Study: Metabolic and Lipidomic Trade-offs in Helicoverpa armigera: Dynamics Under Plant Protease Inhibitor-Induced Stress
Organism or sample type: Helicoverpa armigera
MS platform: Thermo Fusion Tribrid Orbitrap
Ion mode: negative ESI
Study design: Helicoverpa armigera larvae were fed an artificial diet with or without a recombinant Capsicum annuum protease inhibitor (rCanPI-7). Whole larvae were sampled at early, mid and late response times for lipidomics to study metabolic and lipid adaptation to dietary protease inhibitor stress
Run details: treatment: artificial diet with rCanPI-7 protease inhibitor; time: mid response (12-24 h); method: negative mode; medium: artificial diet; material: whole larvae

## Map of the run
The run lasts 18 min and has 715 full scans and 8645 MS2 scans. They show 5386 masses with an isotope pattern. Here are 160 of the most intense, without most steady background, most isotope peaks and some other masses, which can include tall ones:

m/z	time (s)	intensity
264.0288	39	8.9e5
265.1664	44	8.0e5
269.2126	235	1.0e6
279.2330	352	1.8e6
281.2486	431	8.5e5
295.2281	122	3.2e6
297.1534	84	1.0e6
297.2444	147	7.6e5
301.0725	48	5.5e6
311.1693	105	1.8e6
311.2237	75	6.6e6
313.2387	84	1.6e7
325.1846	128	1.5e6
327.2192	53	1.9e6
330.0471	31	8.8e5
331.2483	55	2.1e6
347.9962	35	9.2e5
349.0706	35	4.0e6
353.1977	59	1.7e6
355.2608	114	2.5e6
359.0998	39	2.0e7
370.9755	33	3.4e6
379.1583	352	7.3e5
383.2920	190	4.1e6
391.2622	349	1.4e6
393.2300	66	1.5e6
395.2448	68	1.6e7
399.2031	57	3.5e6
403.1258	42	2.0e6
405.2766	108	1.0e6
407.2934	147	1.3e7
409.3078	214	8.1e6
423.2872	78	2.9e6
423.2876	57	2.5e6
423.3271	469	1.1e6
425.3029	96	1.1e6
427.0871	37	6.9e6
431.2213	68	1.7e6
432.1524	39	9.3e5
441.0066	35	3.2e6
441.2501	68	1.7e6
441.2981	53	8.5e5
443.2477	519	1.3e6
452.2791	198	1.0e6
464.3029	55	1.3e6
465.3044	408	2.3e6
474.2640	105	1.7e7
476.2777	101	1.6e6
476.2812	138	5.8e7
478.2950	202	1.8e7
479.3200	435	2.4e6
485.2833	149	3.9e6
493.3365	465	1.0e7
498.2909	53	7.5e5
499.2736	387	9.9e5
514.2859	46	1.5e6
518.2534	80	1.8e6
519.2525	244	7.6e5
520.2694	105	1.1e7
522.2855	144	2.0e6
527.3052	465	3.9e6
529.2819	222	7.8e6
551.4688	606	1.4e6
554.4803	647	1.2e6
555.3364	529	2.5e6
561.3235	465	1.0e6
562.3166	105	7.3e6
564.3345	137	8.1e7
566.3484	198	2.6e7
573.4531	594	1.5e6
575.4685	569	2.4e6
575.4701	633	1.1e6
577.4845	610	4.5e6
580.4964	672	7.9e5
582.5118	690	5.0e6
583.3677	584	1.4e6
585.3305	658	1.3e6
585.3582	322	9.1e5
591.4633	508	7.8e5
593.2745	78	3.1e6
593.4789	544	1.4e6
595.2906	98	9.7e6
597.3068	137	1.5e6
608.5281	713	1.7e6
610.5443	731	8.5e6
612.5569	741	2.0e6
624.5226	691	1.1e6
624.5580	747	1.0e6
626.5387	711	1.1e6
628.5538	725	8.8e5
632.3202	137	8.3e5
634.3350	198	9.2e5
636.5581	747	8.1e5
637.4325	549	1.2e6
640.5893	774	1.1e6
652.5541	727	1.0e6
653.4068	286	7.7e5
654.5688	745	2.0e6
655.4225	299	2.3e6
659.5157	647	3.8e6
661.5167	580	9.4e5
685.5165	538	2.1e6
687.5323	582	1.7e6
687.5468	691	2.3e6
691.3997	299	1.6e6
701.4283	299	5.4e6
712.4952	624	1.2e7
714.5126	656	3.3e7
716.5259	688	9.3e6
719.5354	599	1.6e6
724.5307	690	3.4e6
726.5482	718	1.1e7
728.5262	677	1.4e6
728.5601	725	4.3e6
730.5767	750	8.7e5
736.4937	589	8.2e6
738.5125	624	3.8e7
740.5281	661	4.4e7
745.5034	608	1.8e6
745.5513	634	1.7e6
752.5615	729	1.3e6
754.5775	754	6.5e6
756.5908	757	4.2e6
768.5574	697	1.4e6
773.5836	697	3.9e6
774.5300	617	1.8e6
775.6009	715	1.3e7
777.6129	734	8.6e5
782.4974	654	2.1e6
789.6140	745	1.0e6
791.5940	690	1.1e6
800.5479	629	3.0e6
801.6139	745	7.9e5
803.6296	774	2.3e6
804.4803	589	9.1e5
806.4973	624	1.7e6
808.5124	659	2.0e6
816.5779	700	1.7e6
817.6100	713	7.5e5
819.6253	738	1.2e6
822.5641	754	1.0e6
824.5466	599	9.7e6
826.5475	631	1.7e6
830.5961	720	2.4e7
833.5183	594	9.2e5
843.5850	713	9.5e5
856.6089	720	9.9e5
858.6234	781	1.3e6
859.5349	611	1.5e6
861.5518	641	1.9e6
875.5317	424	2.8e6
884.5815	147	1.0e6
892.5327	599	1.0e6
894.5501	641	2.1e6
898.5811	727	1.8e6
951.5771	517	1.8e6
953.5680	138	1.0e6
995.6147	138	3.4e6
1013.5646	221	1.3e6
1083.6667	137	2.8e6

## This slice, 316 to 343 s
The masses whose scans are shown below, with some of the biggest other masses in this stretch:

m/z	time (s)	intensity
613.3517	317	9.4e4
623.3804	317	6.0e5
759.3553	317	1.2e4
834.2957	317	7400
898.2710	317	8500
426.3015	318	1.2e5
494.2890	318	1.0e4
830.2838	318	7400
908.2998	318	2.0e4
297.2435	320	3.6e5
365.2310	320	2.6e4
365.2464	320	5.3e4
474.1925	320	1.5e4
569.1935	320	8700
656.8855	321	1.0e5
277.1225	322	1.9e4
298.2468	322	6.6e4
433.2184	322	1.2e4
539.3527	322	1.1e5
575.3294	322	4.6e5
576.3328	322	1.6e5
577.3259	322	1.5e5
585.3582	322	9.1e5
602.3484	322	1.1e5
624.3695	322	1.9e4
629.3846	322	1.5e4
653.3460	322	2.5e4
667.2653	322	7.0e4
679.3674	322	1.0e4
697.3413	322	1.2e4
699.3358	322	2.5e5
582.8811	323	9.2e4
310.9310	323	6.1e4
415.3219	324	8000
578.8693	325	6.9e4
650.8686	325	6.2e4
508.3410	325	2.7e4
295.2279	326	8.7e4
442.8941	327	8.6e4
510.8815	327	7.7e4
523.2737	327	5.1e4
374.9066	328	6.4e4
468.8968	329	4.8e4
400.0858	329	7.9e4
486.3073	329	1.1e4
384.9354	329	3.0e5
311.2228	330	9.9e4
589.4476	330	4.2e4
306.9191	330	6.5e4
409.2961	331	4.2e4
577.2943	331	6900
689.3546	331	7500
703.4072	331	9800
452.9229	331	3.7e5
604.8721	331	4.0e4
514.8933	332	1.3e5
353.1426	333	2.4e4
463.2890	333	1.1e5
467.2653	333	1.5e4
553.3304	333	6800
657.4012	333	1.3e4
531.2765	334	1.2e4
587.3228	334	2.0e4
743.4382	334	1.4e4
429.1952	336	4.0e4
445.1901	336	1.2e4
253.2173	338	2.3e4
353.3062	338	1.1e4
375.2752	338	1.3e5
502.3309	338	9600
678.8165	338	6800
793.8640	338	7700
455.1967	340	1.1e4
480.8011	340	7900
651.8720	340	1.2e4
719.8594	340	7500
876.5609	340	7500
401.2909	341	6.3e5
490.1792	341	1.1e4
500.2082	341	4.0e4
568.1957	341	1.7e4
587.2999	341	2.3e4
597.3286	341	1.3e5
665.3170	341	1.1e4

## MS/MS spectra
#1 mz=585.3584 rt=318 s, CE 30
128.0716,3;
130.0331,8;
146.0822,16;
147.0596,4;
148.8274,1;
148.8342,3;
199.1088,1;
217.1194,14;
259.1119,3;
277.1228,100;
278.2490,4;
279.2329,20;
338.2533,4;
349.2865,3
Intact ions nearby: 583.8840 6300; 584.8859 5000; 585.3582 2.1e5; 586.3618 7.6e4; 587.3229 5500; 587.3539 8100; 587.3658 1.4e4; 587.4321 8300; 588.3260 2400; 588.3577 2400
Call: Tentative composition C30H53N2O7S-.
Peaks: 279.2329 C18H31O2- | 278.2490 C18H32NO- | 217.1194 C9H17N2O4- | 147.0596 C5H11N2OS- | 146.0822 C6H12NO3- | 130.0331 C5H8NOS-

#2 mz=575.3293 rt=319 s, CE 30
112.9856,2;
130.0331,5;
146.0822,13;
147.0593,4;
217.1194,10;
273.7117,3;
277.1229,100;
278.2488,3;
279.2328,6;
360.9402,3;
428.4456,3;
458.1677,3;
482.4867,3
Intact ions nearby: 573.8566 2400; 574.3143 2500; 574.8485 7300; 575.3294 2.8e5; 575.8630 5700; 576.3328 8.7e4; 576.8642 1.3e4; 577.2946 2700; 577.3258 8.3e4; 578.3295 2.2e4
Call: Appears at about the same time as scan 1, and together they fit one molecule, C29H52N2O5S, as [M+HCOO]- there and [M+Cl]- here. The ion is then C29H52ClN2O5S-.
Peaks: 279.2328 C18H31O2- | 217.1194 C9H17N2O4- | 147.0593 C5H11N2OS- | 146.0822 C6H12NO3- | 130.0331 C5H8NOS-
Ranked candidates for C29H52N2O5S [M+Cl]-: CCCCCC=CCC=CCCCCCCCC(=O)SCCNC(=O)CCNC(=O)C(O)C(C)(C)CO (in silico) 0.22 | none of these 0.78

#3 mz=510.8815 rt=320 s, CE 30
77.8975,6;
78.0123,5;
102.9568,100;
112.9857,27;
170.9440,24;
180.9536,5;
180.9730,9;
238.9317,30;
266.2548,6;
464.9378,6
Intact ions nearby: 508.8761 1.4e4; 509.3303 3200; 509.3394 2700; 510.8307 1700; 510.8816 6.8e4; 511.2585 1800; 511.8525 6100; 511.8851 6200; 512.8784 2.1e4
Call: Reads as inorganic or metal-containing ion.

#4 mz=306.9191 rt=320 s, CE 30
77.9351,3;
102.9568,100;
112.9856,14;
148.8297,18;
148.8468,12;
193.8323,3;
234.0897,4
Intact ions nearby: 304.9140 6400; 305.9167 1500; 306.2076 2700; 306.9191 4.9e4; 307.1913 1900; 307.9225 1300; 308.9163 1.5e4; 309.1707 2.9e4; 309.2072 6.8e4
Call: Reads as inorganic or metal-containing ion.

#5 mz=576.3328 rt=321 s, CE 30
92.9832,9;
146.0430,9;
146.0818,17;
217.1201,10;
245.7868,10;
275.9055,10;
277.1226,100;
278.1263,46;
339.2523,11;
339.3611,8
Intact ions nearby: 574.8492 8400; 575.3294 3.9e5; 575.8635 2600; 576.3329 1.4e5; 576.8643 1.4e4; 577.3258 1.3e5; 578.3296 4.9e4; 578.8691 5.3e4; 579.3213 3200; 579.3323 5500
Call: Ion C29H52ClN2O5S-, likely [M+Cl]- of C29H52N2O5S; structure open. What was isolated is the M+1 isotope of that ion.

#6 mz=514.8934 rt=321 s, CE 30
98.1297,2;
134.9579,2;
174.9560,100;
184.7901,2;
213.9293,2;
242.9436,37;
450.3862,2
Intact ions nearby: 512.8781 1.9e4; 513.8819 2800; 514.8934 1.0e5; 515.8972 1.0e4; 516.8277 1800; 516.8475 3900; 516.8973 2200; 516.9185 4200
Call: Reads as inorganic or metal-containing ion.

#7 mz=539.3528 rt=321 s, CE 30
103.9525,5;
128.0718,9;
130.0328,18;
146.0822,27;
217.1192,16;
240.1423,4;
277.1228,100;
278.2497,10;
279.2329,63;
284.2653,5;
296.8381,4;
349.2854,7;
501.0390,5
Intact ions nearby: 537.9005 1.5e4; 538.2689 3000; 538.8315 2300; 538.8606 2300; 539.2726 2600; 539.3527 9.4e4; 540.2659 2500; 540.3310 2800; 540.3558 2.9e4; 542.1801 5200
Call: Comes out with scan 2, and the two masses fit one molecule, C29H52N2O5S, as [M+Cl]- there and [M-H]- here. That would make the ion C29H51N2O5S-.
Peaks: 349.2854 C21H37N2O2- | 279.2329 C18H31O2- | 278.2497 C18H32NO- | 240.1423 C13H22NOS- | 217.1192 C9H17N2O4- | 146.0822 C6H12NO3- | 130.0328 C5H8NOS- | 128.0718 C6H10NO2-
Ranked candidates for C29H52N2O5S [M-H]-: CCCCCC=CCC=CCCCCCCCC(=O)SCCNC(=O)CCNC(=O)C(O)C(C)(C)CO (in silico) 0.14 | CCCCCC=CCC=CCCCCCCCC(=O)OCC(C)(C)C(O)C(=O)NCCC(=O)NCCS (in silico) 0.05 | none of these 0.81

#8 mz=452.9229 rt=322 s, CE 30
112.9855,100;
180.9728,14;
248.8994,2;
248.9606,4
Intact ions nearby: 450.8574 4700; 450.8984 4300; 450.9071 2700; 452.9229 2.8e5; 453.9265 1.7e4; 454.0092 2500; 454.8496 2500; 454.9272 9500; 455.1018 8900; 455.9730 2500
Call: Reads as inorganic or metal-containing ion.

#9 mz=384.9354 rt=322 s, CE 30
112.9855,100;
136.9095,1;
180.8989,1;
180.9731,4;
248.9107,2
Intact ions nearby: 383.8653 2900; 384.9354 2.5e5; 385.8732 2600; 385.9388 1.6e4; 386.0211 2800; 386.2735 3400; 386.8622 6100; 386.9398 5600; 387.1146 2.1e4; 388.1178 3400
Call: Probably not a sample metabolite as such: salt cluster ion, C6O6F9Na2-.

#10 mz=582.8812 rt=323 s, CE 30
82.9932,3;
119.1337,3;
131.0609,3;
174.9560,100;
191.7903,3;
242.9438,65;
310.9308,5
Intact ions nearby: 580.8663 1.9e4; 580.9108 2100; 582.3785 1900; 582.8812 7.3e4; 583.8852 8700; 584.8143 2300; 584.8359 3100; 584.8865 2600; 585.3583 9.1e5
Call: Reads as inorganic or metal-containing ion.

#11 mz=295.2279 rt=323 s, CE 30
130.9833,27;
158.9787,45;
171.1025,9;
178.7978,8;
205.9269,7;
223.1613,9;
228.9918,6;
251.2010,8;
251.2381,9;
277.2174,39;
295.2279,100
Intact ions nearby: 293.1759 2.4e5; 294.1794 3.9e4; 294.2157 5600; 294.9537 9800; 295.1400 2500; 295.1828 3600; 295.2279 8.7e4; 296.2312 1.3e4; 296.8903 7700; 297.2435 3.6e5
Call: The ion is C18H31O3-. May be an in-source fragment.

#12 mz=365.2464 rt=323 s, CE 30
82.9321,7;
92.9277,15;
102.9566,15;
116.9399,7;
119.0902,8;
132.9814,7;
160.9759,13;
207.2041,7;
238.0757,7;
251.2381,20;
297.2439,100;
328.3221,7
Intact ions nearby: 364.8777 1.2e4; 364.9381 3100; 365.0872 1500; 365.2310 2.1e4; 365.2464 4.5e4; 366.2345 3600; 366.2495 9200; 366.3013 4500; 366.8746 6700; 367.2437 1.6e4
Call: Ranked ion formulas (unconfirmed): C19H38ClO4-, score 0.28; C18H38O5P-, score 0.15.

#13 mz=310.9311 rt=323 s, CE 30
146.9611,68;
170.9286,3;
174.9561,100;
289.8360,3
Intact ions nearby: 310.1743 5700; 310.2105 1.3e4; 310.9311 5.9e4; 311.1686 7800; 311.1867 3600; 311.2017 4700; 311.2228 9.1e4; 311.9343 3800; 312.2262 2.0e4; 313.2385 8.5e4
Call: Reads as inorganic or metal-containing ion. The spectrum may be mixed.

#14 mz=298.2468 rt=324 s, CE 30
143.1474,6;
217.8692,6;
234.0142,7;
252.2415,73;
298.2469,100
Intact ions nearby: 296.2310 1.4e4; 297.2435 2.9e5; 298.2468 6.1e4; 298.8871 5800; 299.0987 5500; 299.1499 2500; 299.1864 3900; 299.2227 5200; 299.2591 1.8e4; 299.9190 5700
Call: The ion is C18H33O3-. What was isolated is the M+1 isotope of that ion.

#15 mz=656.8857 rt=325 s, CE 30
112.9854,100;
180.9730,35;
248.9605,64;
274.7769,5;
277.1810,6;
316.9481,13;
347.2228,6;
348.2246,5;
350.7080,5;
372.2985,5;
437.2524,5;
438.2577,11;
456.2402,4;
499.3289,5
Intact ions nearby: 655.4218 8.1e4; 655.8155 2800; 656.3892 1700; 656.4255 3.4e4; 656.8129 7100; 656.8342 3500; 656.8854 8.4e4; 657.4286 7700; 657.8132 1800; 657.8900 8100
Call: Reads as inorganic or metal-containing ion.

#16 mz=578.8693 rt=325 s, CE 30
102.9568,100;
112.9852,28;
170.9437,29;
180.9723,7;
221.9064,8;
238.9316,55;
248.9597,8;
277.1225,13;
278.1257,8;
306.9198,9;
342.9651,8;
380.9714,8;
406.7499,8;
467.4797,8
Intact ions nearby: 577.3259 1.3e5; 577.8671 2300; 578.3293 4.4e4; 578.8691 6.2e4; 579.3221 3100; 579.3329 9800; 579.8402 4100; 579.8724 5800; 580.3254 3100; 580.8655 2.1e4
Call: Reads as inorganic or metal-containing ion.

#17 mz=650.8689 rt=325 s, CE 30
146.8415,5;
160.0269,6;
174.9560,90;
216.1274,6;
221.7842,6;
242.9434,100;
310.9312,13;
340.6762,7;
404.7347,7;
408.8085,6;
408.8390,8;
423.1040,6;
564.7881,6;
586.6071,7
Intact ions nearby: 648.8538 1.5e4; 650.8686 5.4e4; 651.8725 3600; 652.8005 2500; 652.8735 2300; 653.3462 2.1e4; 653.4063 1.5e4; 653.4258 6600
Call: Reads as inorganic or metal-containing ion. This scan alone may not settle the call.

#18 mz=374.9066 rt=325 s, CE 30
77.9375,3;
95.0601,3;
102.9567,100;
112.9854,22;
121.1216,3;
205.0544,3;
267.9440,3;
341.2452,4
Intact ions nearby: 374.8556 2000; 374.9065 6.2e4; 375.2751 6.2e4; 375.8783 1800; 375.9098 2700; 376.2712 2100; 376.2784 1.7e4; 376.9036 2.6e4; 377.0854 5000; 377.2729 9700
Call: Reads as inorganic or metal-containing ion. The spectrum may be mixed.

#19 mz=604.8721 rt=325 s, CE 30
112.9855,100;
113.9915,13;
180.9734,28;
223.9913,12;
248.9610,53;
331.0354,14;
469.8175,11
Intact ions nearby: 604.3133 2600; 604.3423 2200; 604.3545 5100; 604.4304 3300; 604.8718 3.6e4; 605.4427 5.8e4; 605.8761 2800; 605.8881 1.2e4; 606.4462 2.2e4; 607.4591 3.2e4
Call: Reads as inorganic or metal-containing ion. The spectrum may be mixed.

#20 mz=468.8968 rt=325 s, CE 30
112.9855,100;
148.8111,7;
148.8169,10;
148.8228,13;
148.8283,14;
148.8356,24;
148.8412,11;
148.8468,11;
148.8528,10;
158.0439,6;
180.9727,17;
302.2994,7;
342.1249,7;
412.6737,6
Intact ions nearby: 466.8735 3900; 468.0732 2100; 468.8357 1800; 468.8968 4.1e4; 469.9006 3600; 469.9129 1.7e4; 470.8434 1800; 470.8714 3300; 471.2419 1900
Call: Reads as inorganic or metal-containing ion.

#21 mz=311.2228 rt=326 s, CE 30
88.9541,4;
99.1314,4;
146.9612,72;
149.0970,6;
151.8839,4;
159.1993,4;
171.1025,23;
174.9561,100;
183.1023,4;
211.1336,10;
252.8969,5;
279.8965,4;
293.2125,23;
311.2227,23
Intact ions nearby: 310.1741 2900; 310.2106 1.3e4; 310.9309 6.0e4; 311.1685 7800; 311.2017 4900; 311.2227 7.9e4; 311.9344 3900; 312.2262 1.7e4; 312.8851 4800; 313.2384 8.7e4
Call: Tentative composition C18H31O4-. Much of the strong signal is not assigned to this ion.

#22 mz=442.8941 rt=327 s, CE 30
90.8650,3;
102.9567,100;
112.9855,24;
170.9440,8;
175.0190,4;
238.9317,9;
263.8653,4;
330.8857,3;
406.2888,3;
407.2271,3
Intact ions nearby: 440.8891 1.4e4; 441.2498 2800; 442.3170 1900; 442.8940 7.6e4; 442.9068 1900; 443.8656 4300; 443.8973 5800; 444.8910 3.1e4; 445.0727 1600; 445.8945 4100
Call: Reads as inorganic or metal-containing ion.

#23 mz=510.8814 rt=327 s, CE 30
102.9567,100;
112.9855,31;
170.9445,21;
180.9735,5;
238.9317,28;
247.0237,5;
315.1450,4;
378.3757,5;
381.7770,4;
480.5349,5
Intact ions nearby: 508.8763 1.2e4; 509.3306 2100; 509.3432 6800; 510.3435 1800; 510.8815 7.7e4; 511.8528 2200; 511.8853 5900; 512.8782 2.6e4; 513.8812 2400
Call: Reads as inorganic or metal-containing ion.

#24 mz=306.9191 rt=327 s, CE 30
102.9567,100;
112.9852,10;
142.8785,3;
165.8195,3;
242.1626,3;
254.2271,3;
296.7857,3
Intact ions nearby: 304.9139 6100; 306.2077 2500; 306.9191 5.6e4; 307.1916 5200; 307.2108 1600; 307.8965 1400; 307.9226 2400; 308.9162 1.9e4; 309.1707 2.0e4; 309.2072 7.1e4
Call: Reads as inorganic or metal-containing ion.

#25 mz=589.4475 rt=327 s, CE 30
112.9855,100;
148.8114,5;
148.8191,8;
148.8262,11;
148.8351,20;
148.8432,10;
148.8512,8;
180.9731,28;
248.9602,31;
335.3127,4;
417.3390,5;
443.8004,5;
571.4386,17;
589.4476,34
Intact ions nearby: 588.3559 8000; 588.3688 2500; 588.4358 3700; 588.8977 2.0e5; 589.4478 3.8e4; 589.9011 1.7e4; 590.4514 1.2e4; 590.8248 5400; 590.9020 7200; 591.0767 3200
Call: Tentative composition C36H61O6-. This ion alone may not settle the call. Much of the strong signal is not assigned to this ion. The spectrum may be mixed.

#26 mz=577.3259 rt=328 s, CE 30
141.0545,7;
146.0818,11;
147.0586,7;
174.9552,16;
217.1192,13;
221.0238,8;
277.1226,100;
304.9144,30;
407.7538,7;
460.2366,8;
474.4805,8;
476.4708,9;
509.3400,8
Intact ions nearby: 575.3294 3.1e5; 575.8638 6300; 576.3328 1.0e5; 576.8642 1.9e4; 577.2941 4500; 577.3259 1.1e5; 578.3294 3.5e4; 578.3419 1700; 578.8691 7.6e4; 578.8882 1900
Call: Tentative composition C29H52ClN2O5S-. What was isolated is the M+2 isotope of that ion.

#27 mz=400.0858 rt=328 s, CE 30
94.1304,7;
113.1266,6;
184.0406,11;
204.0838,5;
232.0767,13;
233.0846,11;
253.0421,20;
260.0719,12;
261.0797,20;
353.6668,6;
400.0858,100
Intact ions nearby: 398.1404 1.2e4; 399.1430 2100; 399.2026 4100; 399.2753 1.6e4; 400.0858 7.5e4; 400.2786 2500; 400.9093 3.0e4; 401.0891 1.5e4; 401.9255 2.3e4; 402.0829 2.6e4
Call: Ion C23H15ClN3O2-, likely [M-H]- of C23H16ClN3O2; structure open. This scan alone may not settle the call.
Peaks: 400.0858 C23H15ClN3O2- (precursor) | 261.0797 C17H11NO2-• | 260.0719 C17H10NO2- | 233.0846 C16H11NO-• | 232.0767 C16H10NO- | 184.0406 C11H6NO2-
Ranked candidates for C23H16ClN3O2 [M-H]-: O=C(Nc1ccccc1)c1cc2ccccc2c(N=Nc2cccc(Cl)c2)c1O 0.33 | O=C(Nc1ccccc1)c1cc2ccccc2c(N=Nc2ccccc2Cl)c1O 0.14 | none of these 0.53

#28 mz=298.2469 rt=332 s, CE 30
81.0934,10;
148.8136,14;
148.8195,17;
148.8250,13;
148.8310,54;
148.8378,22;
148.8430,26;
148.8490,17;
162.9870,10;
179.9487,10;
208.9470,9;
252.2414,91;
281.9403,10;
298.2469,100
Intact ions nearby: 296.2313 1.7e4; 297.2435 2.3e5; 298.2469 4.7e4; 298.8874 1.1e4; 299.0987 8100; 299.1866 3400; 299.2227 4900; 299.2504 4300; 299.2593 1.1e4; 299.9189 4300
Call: The ion is C18H33O3-. What was isolated is the M+1 isotope of that ion.

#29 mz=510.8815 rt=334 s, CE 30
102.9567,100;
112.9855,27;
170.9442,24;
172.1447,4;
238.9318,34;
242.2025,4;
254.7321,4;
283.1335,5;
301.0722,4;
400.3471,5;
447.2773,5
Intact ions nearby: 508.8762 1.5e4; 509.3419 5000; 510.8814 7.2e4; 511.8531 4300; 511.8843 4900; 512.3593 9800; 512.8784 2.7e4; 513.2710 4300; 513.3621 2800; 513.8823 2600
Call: Reads as inorganic or metal-containing ion.

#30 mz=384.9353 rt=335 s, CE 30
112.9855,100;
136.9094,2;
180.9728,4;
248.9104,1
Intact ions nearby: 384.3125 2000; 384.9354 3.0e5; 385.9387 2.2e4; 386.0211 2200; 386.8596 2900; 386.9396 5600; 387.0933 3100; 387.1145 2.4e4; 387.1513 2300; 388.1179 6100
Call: Probably not a sample metabolite as such: salt cluster ion, C6O6F9Na2-.

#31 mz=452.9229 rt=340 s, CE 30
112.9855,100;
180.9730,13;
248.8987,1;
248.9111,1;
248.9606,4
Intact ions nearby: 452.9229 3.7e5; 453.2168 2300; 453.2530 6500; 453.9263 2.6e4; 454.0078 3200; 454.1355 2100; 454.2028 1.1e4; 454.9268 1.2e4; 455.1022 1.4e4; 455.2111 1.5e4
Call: Reads as inorganic or metal-containing ion.

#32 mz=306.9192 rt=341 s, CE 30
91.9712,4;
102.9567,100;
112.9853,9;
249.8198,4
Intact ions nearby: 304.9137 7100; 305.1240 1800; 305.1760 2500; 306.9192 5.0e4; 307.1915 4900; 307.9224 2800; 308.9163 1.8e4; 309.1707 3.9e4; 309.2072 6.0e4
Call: Reads as inorganic or metal-containing ion.

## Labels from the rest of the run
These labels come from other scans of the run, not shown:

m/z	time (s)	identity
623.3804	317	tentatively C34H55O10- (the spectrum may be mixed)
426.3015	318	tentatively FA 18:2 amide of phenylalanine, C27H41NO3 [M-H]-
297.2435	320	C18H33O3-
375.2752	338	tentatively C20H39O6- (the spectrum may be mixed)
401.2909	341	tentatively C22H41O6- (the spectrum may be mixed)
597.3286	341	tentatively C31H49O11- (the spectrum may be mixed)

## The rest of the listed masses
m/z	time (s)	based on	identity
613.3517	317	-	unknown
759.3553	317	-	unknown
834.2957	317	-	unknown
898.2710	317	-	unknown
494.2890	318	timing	probably [M-H+HCOONa]- of the molecule that gives 426.3015 (tentatively FA 18:2 amide of phenylalanine)
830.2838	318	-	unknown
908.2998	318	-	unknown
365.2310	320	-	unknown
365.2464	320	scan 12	unknown
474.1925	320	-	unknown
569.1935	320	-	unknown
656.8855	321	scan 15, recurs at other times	probably an inorganic or metal-containing ion (perhaps background, or a peak's tail)
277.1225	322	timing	probably an in-source fragment of the molecule that gives 575.3294 (C29H52N2O5S)
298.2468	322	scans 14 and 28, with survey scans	probably an isotope peak of 297.2435
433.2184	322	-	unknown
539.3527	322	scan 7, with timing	probably [M-H]- of the molecule that gives 575.3294 (C29H52N2O5S)
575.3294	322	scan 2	probably C29H52N2O5S [M+Cl]-
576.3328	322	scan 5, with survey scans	probably an isotope peak of 575.3294
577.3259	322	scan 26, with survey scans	probably an isotope peak of 575.3294
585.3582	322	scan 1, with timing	probably [M+HCOO]- of the molecule that gives 575.3294 (C29H52N2O5S)
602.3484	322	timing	probably [M+NO3]- of the molecule that gives 575.3294 (C29H52N2O5S)
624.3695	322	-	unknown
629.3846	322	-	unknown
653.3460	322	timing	probably [M+CF3COO]- of the molecule that gives 575.3294 (C29H52N2O5S)
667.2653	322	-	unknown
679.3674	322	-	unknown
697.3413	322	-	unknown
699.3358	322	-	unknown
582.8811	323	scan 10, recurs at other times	probably an inorganic or metal-containing ion (perhaps background, or a peak's tail)
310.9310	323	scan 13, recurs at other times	probably an inorganic or metal-containing ion (perhaps background, or a peak's tail)
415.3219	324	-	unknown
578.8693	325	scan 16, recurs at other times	probably an inorganic or metal-containing ion (perhaps background, or a peak's tail)
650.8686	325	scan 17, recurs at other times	probably an inorganic or metal-containing ion (perhaps background, or a peak's tail)
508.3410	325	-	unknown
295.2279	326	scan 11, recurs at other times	probably C18H31O3- (perhaps background, or a peak's tail)
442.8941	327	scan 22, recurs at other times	probably an inorganic or metal-containing ion (perhaps background, or a peak's tail)
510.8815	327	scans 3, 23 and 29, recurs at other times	probably an inorganic or metal-containing ion (perhaps background, or a peak's tail)
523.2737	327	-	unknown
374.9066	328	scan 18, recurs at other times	probably an inorganic or metal-containing ion (perhaps background, or a peak's tail)
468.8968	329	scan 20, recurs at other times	probably an inorganic or metal-containing ion (perhaps background, or a peak's tail)
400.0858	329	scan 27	probably C23H16ClN3O2 [M-H]-
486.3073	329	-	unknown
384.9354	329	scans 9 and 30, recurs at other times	probably a salt cluster ion (perhaps background, or a peak's tail)
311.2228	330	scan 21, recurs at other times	tentatively C18H31O4- (the spectrum may be mixed) (perhaps background, or a peak's tail)
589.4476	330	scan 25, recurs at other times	tentatively C36H61O6- (the spectrum may be mixed) (perhaps background, or a peak's tail)
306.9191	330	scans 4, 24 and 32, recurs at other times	probably an inorganic or metal-containing ion (perhaps background, or a peak's tail)
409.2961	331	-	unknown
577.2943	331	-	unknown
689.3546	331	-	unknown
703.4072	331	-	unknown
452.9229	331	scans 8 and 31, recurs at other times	probably an inorganic or metal-containing ion (perhaps background, or a peak's tail)
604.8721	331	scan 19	probably an inorganic or metal-containing ion
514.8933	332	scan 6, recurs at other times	probably an inorganic or metal-containing ion (perhaps background, or a peak's tail)
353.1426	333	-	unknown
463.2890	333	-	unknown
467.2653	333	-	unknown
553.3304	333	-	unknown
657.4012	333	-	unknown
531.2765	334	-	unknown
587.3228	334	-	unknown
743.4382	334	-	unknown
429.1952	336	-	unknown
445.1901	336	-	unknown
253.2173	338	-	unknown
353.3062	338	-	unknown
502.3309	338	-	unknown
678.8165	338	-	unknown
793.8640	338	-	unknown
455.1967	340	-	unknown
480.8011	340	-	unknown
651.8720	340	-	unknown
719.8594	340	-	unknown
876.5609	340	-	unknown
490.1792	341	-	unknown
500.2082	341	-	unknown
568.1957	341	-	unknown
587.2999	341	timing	probably [M+Cl]- of the molecule that gives 597.3286 (tentatively C30H48O9)
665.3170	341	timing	probably [M+HCOO+HCOONa]- of the molecule that gives 597.3286 (tentatively C30H48O9)

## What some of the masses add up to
- At 318 s, 2 masses probably come from one molecule, tentatively FA 18:2 amide of phenylalanine (C27H41NO3): 426.3015 [M-H]- and 494.2890 [M-H+HCOONa]-.
- At 322 s, 6 masses probably come from one molecule, C29H52N2O5S: 575.3294 [M+Cl]-, 539.3527 [M-H]-, 585.3582 [M+HCOO]-, 602.3484 [M+NO3]-, 653.3460 [M+CF3COO]- and 277.1225 fragment.
- At 341 s, 3 masses probably come from one molecule, C30H48O9: 597.3286 [M+HCOO]-, 587.2999 [M+Cl]- and 665.3170 [M+HCOO+HCOONa]-.